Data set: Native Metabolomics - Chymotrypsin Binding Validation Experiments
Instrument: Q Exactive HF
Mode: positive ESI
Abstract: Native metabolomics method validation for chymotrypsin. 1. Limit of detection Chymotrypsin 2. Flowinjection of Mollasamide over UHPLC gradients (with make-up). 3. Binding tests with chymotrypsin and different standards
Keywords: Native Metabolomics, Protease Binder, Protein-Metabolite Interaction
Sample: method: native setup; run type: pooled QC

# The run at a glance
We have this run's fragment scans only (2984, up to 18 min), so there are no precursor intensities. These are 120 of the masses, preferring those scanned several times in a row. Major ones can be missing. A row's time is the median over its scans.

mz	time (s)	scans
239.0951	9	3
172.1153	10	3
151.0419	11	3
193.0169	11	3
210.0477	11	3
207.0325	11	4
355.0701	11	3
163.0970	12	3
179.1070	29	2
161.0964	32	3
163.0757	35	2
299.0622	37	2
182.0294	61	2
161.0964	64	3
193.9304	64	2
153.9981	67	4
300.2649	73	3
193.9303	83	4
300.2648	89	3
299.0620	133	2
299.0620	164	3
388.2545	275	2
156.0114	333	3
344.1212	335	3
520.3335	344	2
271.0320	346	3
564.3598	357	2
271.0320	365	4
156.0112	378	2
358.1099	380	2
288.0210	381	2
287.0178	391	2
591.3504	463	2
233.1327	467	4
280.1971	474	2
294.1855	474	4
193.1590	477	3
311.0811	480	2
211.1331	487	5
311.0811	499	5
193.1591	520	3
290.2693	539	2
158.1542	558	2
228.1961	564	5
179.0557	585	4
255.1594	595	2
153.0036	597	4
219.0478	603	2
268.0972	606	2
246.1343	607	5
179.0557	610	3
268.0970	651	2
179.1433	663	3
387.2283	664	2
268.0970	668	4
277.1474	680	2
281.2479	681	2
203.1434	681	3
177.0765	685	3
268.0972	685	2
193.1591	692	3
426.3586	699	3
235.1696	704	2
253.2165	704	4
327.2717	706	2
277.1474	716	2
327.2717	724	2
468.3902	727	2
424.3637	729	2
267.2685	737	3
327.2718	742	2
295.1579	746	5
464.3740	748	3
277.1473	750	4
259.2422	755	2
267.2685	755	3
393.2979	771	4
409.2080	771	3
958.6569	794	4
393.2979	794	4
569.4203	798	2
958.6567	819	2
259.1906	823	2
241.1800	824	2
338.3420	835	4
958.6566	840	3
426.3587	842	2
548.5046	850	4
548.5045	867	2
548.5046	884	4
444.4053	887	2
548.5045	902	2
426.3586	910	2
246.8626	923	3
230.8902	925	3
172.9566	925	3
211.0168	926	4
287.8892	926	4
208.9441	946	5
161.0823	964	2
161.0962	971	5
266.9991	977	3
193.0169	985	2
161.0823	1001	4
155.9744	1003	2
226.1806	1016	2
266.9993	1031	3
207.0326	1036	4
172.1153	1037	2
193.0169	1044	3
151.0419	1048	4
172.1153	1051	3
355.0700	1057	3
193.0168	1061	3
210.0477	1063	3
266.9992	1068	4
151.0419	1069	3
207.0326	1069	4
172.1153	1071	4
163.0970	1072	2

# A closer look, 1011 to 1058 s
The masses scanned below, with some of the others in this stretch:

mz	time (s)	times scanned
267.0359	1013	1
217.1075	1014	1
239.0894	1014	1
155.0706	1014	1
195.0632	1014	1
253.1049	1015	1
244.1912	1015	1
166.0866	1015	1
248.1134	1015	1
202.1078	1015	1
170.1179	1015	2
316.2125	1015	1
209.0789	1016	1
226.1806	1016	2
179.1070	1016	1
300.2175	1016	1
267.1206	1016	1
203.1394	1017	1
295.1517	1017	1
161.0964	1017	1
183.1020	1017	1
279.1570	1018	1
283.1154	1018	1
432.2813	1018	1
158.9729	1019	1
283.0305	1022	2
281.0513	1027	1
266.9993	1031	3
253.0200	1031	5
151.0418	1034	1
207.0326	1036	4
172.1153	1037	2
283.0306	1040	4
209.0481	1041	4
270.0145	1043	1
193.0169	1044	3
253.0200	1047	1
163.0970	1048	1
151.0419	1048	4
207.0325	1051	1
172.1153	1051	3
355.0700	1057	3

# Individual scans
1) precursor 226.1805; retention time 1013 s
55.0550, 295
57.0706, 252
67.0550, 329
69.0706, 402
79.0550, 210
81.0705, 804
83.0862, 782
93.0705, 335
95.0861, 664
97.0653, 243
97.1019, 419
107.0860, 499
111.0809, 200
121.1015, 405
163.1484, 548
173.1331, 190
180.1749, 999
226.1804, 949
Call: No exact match. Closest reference: FA 13:1;O2 ([M+H-H2O]+ 227.1642), shifted by -0.9840 (+HN -O). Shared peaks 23, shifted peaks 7. That gives C13H24NO2+. Reads as O replaced by NH (such as acid to amide). The formula is firmer than the structure.
Assigned peaks:
- 55.0550 = C4H7+ (loss of C9H17NO2)
- 57.0706 = C4H9+ (loss of C9H15NO2)
- 67.0550 = C5H7+ (loss of C8H17NO2)
- 69.0706 = C5H9+ (loss of C8H15NO2)
- 79.0550 = C6H7+ (loss of C7H17NO2)
- 81.0705 = C6H9+ (loss of C7H15NO2)
- 83.0862 = C6H11+ (loss of C7H13NO2)
- 93.0705 = C7H9+ (loss of C6H15NO2)
- 95.0861 = C7H11+ (loss of C6H13NO2)
- 97.0653 = C6H9O+ (loss of C7H15NO)
- 97.1019 = C7H13+ (loss of C6H11NO2)
- 107.0860 = C8H11+ (loss of C5H13NO2)
- 111.0809 = C7H11O+ (loss of C6H13NO)
- 121.1015 = C9H13+ (loss of C4H11NO2)
- 163.1484 = C12H19+ (loss of CH5NO2)
- 180.1749 = C12H22N+ (loss of CH2O2)
- 226.1804 = C13H24NO2+ precursor

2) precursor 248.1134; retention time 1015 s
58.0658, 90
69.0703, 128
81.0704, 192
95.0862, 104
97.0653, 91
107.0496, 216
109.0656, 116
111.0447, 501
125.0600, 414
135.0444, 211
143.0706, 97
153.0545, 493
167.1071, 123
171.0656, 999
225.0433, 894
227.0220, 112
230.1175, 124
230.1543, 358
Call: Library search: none. Formula: undetermined. Low-mass fragments fit 143.0706 C7H11O3+, 125.0600 C7H9O2+, 111.0447 C6H7O2+, 109.0656 C7H9O+, 97.0653 C6H9O+, 81.0704 C6H9+, 69.0703 C5H9+, 58.0658 C3H8N+.

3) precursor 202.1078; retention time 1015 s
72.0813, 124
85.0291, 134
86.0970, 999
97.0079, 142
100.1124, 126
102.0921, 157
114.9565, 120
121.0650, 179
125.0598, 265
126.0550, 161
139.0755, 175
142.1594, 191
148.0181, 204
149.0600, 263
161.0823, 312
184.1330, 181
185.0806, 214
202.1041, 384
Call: Ion formula C9H16NO4+; adduct and structure open.
Assigned peaks:
- 72.0813 = C4H10N+ (loss of C5H6O4)
- 85.0291 = C4H5O2+ (loss of C5H11NO2)
- 86.0970 = C5H12N+ (loss of C4H4O4)
- 100.1124 = C6H14N+ (loss of C3H2O4)
- 102.0921 = C5H12NO+ (loss of C4H4O3)
- 121.0650 = C8H9O+
- 125.0598 = C7H9O2+ (loss of C2H7NO2)
- 126.0550 = C6H8NO2+ (loss of C3H8O2)
- 139.0755 = C8H11O2+ (loss of CH5NO2)
- 149.0600 = C9H9O2+ (loss of 2 H2O + NH3)
- 161.0823 = C7H13O4+ (loss of C2H3N)
- 185.0806 = C9H13O4+ (loss of NH3)

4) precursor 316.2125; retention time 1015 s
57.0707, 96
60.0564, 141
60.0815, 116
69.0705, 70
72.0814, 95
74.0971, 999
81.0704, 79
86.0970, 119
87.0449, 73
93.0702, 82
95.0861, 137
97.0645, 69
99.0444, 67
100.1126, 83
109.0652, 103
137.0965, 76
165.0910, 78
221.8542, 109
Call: Best ion formula, uncertain: C16H30NO5+.
Assigned peaks:
- 57.0707 = C4H9+
- 60.0815 = C3H10N+
- 69.0705 = C5H9+
- 72.0814 = C4H10N+
- 74.0971 = C4H12N+
- 81.0704 = C6H9+
- 86.0970 = C5H12N+
- 87.0449 = C4H7O2+
- 93.0702 = C7H9+
- 95.0861 = C7H11+
- 97.0645 = C6H9O+
- 99.0444 = C5H7O2+
- 100.1126 = C6H14N+
- 109.0652 = C7H9O+
- 137.0965 = C9H13O+ (loss of C7H17NO4)
- 165.0910 = C10H13O2+

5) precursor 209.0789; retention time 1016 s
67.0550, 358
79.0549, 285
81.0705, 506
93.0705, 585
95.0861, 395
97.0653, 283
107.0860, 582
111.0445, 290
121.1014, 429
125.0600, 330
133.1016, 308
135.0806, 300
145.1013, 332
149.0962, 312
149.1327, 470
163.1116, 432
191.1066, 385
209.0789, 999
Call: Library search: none. Formula: undetermined. Low-mass fragments fit 125.0600 C7H9O2+, 111.0445 C6H7O2+, 107.0860 C8H11+, 97.0653 C6H9O+, 95.0861 C7H11+, 93.0705 C7H9+, 81.0705 C6H9+, 79.0549 C6H7+, 67.0550 C5H7+.

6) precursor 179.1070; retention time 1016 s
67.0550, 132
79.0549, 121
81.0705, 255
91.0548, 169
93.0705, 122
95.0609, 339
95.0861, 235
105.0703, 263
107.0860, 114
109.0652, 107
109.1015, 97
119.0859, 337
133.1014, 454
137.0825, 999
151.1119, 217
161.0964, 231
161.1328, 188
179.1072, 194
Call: Ion formula C11H15O2+; adduct and structure open.
Assigned peaks:
- 67.0550 = C5H7+ (loss of C6H8O2)
- 79.0549 = C6H7+ (loss of C5H8O2)
- 81.0705 = C6H9+ (loss of C5H6O2)
- 91.0548 = C7H7+ (loss of C4H8O2)
- 93.0705 = C7H9+ (loss of C4H6O2)
- 95.0861 = C7H11+ (loss of C4H4O2)
- 105.0703 = C8H9+ (loss of C3H6O2)
- 107.0860 = C8H11+ (loss of C3H4O2)
- 109.0652 = C7H9O+ (loss of C4H6O)
- 109.1015 = C8H13+ (loss of C3H2O2)
- 119.0859 = C9H11+ (loss of C2H4O2)
- 133.1014 = C10H13+ (loss of CH2O2)
- 151.1119 = C10H15O+ (loss of CO)
- 161.0964 = C11H13O+ (loss of H2O)
- 179.1072 = C11H15O2+ precursor

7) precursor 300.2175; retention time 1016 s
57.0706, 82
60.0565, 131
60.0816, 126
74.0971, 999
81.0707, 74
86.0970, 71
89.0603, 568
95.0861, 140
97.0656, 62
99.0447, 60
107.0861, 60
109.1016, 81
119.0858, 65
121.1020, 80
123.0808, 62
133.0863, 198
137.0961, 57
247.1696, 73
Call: Best ion formula, uncertain: C16H30NO4+.
Assigned peaks:
- 57.0706 = C4H9+
- 60.0816 = C3H10N+
- 74.0971 = C4H12N+
- 81.0707 = C6H9+
- 86.0970 = C5H12N+
- 95.0861 = C7H11+
- 97.0656 = C6H9O+
- 99.0447 = C5H7O2+
- 107.0861 = C8H11+ (loss of C8H19NO4)
- 109.1016 = C8H13+ (loss of C8H17NO4)
- 119.0858 = C9H11+
- 121.1020 = C9H13+ (loss of C7H17NO4)
- 123.0808 = C8H11O+ (loss of C8H19NO3)
- 137.0961 = C9H13O+ (loss of C7H17NO3)
- 247.1696 = C16H23O2+ (loss of 2 H2O + NH3)

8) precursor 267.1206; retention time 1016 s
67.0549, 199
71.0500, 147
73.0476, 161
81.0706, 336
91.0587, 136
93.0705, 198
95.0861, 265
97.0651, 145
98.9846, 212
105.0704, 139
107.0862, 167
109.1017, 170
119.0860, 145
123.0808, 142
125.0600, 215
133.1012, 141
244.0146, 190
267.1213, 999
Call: Best ion formula, uncertain: C12H20NaO5+. The call may need more than this one scan.
Assigned peaks:
- 67.0549 = C5H7+
- 71.0500 = C4H7O+ (loss of C8H13NaO4)
- 81.0706 = C6H9+ (loss of C6H11NaO5)
- 93.0705 = C7H9+ (loss of C5H11NaO5)
- 95.0861 = C7H11+ (loss of C5H9NaO5)
- 97.0651 = C6H9O+ (loss of C6H11NaO4)
- 105.0704 = C8H9+
- 107.0862 = C8H11+ (loss of C4H9NaO5)
- 109.1017 = C8H13+ (loss of C4H7NaO5)
- 119.0860 = C9H11+
- 123.0808 = C8H11O+ (loss of C4H9NaO4)
- 125.0600 = C7H9O2+ (loss of C5H11NaO3)
- 133.1012 = C10H13+
- 267.1213 = C12H20NaO5+ precursor

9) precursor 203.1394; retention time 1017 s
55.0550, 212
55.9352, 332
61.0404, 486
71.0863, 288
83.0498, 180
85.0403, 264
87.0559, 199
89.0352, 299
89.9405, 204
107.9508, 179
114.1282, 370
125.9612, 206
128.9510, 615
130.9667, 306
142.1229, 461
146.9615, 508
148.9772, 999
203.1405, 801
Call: Best ion formula, uncertain: C9H19N2O3+.
Possible structures for C9H15NO3 [M+NH4]+ (probability):
- prima-1, O=C1C2CCN(CC2)C1(CO)CO (0.26)
- something else (0.74)
Assigned peaks:
- 55.0550 = C4H7+ (loss of C5H12N2O3)
- 71.0863 = C5H11+ (loss of C4H8N2O3)
- 83.0498 = C5H7O+ (loss of C4H12N2O2)
- 85.0403 = C3H5N2O+ (loss of C6H14O2)
- 87.0559 = C3H7N2O+ (loss of C6H12O2)
- 89.0352 = C2H5N2O2+ (loss of C7H14O)
- 114.1282 = C7H16N+ (loss of C2H3NO3)
- 142.1229 = C8H16NO+ (loss of CH3NO2)
- 203.1405 = C9H19N2O3+ precursor

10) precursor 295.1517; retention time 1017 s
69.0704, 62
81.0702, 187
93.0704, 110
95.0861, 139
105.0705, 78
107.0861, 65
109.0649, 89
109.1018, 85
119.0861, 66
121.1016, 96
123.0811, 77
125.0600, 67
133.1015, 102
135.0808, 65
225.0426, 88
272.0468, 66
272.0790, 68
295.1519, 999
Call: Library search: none. Formula: undetermined. Low-mass fragments fit 133.1015 C10H13+, 125.0600 C7H9O2+, 123.0811 C8H11O+, 121.1016 C9H13+, 119.0861 C9H11+, 109.1018 C8H13+, 109.0649 C7H9O+, 107.0861 C8H11+, 105.0705 C8H9+, 95.0861 C7H11+, 93.0704 C7H9+, 81.0702 C6H9+, 69.0704 C5H9+.

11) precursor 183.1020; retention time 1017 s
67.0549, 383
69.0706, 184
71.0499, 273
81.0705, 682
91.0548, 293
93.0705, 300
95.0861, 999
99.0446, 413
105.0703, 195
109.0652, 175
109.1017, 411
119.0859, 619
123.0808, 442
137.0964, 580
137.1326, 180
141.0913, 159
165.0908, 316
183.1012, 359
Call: Ion formula C10H15O3+; adduct and structure open.
Assigned peaks:
- 67.0549 = C5H7+ (loss of C5H8O3)
- 69.0706 = C5H9+ (loss of C5H6O3)
- 71.0499 = C4H7O+ (loss of C6H8O2)
- 81.0705 = C6H9+ (loss of C4H6O3)
- 91.0548 = C7H7+ (loss of C3H8O3)
- 93.0705 = C7H9+ (loss of C3H6O3)
- 95.0861 = C7H11+ (loss of C3H4O3)
- 99.0446 = C5H7O2+ (loss of C5H8O)
- 105.0703 = C8H9+ (loss of C2H6O3)
- 109.0652 = C7H9O+ (loss of C3H6O2)
- 109.1017 = C8H13+ (loss of C2H2O3)
- 119.0859 = C9H11+ (loss of CH2O2 + H2O)
- 123.0808 = C8H11O+ (loss of C2H4O2)
- 137.0964 = C9H13O+ (loss of CH2O2)
- 141.0913 = C8H13O2+ (loss of C2H2O)
- 165.0908 = C10H13O2+ (loss of H2O)
- 183.1012 = C10H15O3+ precursor

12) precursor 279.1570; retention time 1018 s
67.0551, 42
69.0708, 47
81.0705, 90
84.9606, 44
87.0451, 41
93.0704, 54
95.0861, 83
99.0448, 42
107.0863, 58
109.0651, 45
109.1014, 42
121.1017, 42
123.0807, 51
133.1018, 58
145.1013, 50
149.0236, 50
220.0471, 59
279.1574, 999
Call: Best ion formula, uncertain: C14H24NaO4+. The call may need more than this one scan.
Assigned peaks:
- 67.0551 = C5H7+
- 69.0708 = C5H9+
- 81.0705 = C6H9+ (loss of C8H15NaO4)
- 87.0451 = C4H7O2+ (loss of C10H17NaO2)
- 93.0704 = C7H9+ (loss of C7H15NaO4)
- 95.0861 = C7H11+ (loss of C7H13NaO4)
- 99.0448 = C5H7O2+ (loss of C9H17NaO2)
- 107.0863 = C8H11+ (loss of C6H13NaO4)
- 109.0651 = C7H9O+ (loss of C7H15NaO3)
- 109.1014 = C8H13+ (loss of C6H11NaO4)
- 121.1017 = C9H13+ (loss of C5H11NaO4)
- 123.0807 = C8H11O+ (loss of C6H13NaO3)
- 133.1018 = C10H13+
- 145.1013 = C11H13+
- 279.1574 = C14H24NaO4+ precursor

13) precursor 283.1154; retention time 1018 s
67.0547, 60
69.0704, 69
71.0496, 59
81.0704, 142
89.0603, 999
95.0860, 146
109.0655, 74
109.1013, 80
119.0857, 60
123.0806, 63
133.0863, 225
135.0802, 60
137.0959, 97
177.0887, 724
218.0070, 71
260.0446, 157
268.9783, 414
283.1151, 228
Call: Best ion formula, uncertain: C12H20NaO6+. The call may need more than this one scan.
Assigned peaks:
- 67.0547 = C5H7+
- 69.0704 = C5H9+
- 71.0496 = C4H7O+
- 81.0704 = C6H9+
- 89.0603 = C4H9O2+ (loss of C8H11NaO4)
- 95.0860 = C7H11+ (loss of C5H9NaO6)
- 109.0655 = C7H9O+ (loss of C5H11NaO5)
- 109.1013 = C8H13+ (loss of C4H7NaO6)
- 119.0857 = C9H11+
- 123.0806 = C8H11O+ (loss of C4H9NaO5)
- 133.0863 = C6H13O3+ (loss of C6H7NaO3)
- 135.0802 = C9H11O+
- 137.0959 = C9H13O+ (loss of C3H7NaO5)
- 177.0887 = C9H14NaO2+ (loss of C3H6O4)
- 283.1151 = C12H20NaO6+ precursor

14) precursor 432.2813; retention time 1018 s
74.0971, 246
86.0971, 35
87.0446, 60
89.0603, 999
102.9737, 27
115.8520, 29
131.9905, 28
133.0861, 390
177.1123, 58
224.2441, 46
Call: Ion formula C18H42NO10+; adduct and structure open. Likely class: Organooxygen compounds.
Assigned peaks:
- 87.0446 = C4H7O2+
- 89.0603 = C4H9O2+
- 133.0861 = C6H13O3+
- 177.1123 = C8H17O4+

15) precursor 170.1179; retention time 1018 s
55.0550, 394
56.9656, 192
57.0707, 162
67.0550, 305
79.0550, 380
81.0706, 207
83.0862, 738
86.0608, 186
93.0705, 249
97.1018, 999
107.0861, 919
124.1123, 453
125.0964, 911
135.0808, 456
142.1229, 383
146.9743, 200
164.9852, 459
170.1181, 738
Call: Ion formula C9H16NO2+; adduct and structure open.
Assigned peaks:
- 55.0550 = C4H7+ (loss of C5H9NO2)
- 57.0707 = C4H9+ (loss of C5H7NO2)
- 67.0550 = C5H7+ (loss of C4H9NO2)
- 79.0550 = C6H7+ (loss of C3H9NO2)
- 81.0706 = C6H9+ (loss of C3H7NO2)
- 83.0862 = C6H11+ (loss of C3H5NO2)
- 86.0608 = C4H8NO+ (loss of C5H8O)
- 93.0705 = C7H9+ (loss of C2H7NO2)
- 97.1018 = C7H13+ (loss of C2H3NO2)
- 107.0861 = C8H11+ (loss of CH5NO2)
- 124.1123 = C8H14N+ (loss of CH2O2)
- 125.0964 = C8H13O+ (loss of CH3NO)
- 135.0808 = C9H11O+ (loss of H2O + NH3)
- 142.1229 = C8H16NO+ (loss of CO)
- 170.1181 = C9H16NO2+ precursor

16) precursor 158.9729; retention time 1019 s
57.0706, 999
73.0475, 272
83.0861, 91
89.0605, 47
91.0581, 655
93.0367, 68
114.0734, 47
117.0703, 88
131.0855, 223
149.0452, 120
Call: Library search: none. Formula: undetermined.

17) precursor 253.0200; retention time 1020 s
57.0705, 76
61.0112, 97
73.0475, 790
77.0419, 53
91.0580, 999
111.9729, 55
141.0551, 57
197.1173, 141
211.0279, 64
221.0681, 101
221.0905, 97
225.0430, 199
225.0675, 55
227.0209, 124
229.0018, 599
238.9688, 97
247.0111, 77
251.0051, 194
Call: Probably not a sample metabolite as such: iron adduct ion, FeC7H17O4S+.

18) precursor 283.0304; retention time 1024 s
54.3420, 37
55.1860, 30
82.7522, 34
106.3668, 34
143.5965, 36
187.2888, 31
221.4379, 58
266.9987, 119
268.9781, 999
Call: Reads as inorganic or metal-containing ion.

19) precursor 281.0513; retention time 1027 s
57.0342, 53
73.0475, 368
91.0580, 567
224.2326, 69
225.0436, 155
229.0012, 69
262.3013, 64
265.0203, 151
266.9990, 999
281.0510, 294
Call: Reads as siloxane background ion.

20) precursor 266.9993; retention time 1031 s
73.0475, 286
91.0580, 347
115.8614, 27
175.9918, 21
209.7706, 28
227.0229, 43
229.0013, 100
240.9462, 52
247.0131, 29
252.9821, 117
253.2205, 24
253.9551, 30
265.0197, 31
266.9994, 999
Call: Reads as metal adduct ion.

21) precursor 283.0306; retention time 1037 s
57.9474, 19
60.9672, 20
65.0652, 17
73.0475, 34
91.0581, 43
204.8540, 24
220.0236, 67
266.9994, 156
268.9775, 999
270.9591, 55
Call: Reads as inorganic or metal-containing ion.

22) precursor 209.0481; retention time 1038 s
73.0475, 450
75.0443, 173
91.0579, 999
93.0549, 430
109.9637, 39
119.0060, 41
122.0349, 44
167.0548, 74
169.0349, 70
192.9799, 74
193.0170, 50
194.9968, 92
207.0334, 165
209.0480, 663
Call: Reads as metal adduct ion.

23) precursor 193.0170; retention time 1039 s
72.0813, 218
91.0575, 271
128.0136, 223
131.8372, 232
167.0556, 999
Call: Reads as siloxane background ion. A better scan would help confirm this.

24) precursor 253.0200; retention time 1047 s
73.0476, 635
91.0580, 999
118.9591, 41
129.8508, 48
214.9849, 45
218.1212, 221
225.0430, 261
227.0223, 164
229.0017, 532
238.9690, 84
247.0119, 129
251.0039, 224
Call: Probably not a sample metabolite as such: iron adduct ion, FeC7H17O4S+.

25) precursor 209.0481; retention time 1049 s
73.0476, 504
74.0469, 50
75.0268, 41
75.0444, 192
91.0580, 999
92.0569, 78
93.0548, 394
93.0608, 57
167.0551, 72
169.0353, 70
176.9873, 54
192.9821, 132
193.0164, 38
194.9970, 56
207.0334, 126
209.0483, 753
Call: Reads as metal adduct ion.

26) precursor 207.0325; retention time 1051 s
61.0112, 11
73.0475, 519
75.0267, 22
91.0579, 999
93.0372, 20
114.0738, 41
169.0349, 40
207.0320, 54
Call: Reads as metal adduct ion.

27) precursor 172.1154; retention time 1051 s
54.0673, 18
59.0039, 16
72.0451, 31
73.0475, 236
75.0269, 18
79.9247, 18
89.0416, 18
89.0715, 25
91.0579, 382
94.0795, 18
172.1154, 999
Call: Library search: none. Formula: undetermined.

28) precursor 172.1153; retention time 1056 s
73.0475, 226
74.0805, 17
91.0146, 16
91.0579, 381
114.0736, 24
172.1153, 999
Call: Best ion formula, uncertain: C9H18NS+.
Assigned peaks:
- 91.0579 = C4H11S+ (loss of C5H7N)
- 172.1153 = C9H18NS+ precursor

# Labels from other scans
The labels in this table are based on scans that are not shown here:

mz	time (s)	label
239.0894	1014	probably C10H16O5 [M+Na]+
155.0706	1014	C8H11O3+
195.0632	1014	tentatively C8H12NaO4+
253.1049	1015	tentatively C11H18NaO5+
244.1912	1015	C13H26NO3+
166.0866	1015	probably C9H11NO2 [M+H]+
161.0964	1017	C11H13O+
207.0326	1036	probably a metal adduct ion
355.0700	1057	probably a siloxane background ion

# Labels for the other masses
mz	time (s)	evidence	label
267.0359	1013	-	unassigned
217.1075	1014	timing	probably [M+H]+ of the molecule that gives 239.0894 (C10H16O5)
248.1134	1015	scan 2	unassigned
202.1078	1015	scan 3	C9H16NO4+
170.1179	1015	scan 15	C9H16NO2+
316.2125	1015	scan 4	tentatively C16H30NO5+
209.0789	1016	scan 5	unassigned
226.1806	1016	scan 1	C13H24NO2+
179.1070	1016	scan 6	C11H15O2+
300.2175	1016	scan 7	tentatively C16H30NO4+
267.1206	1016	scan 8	tentatively C12H20NaO5+
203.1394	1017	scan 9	tentatively C9H19N2O3+
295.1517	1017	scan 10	unassigned
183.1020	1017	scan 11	C10H15O3+
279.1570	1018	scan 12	tentatively C14H24NaO4+
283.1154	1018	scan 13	tentatively C12H20NaO6+
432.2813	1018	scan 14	C18H42NO10+
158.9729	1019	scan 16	unassigned
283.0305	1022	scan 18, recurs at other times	probably an inorganic or metal-containing ion (perhaps background, or a peak's tail)
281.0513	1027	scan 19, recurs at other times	probably a siloxane background ion (perhaps background, or a peak's tail)
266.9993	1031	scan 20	probably a metal adduct ion
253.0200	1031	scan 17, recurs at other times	probably an iron adduct ion (perhaps background, or a peak's tail)
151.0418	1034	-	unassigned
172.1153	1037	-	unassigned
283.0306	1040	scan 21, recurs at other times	probably an inorganic or metal-containing ion (perhaps background, or a peak's tail)
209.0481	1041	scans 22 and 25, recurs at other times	probably a metal adduct ion (perhaps background, or a peak's tail)
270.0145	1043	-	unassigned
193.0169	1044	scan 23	probably a siloxane background ion
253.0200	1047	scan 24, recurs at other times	probably an iron adduct ion (perhaps background, or a peak's tail)
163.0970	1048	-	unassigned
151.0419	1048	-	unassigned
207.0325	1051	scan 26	probably a metal adduct ion
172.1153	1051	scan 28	tentatively C9H18NS+

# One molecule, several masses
- At 1014 s, 2 masses probably come from one molecule, C10H16O5: 239.0894 [M+Na]+ and 217.1075 [M+H]+.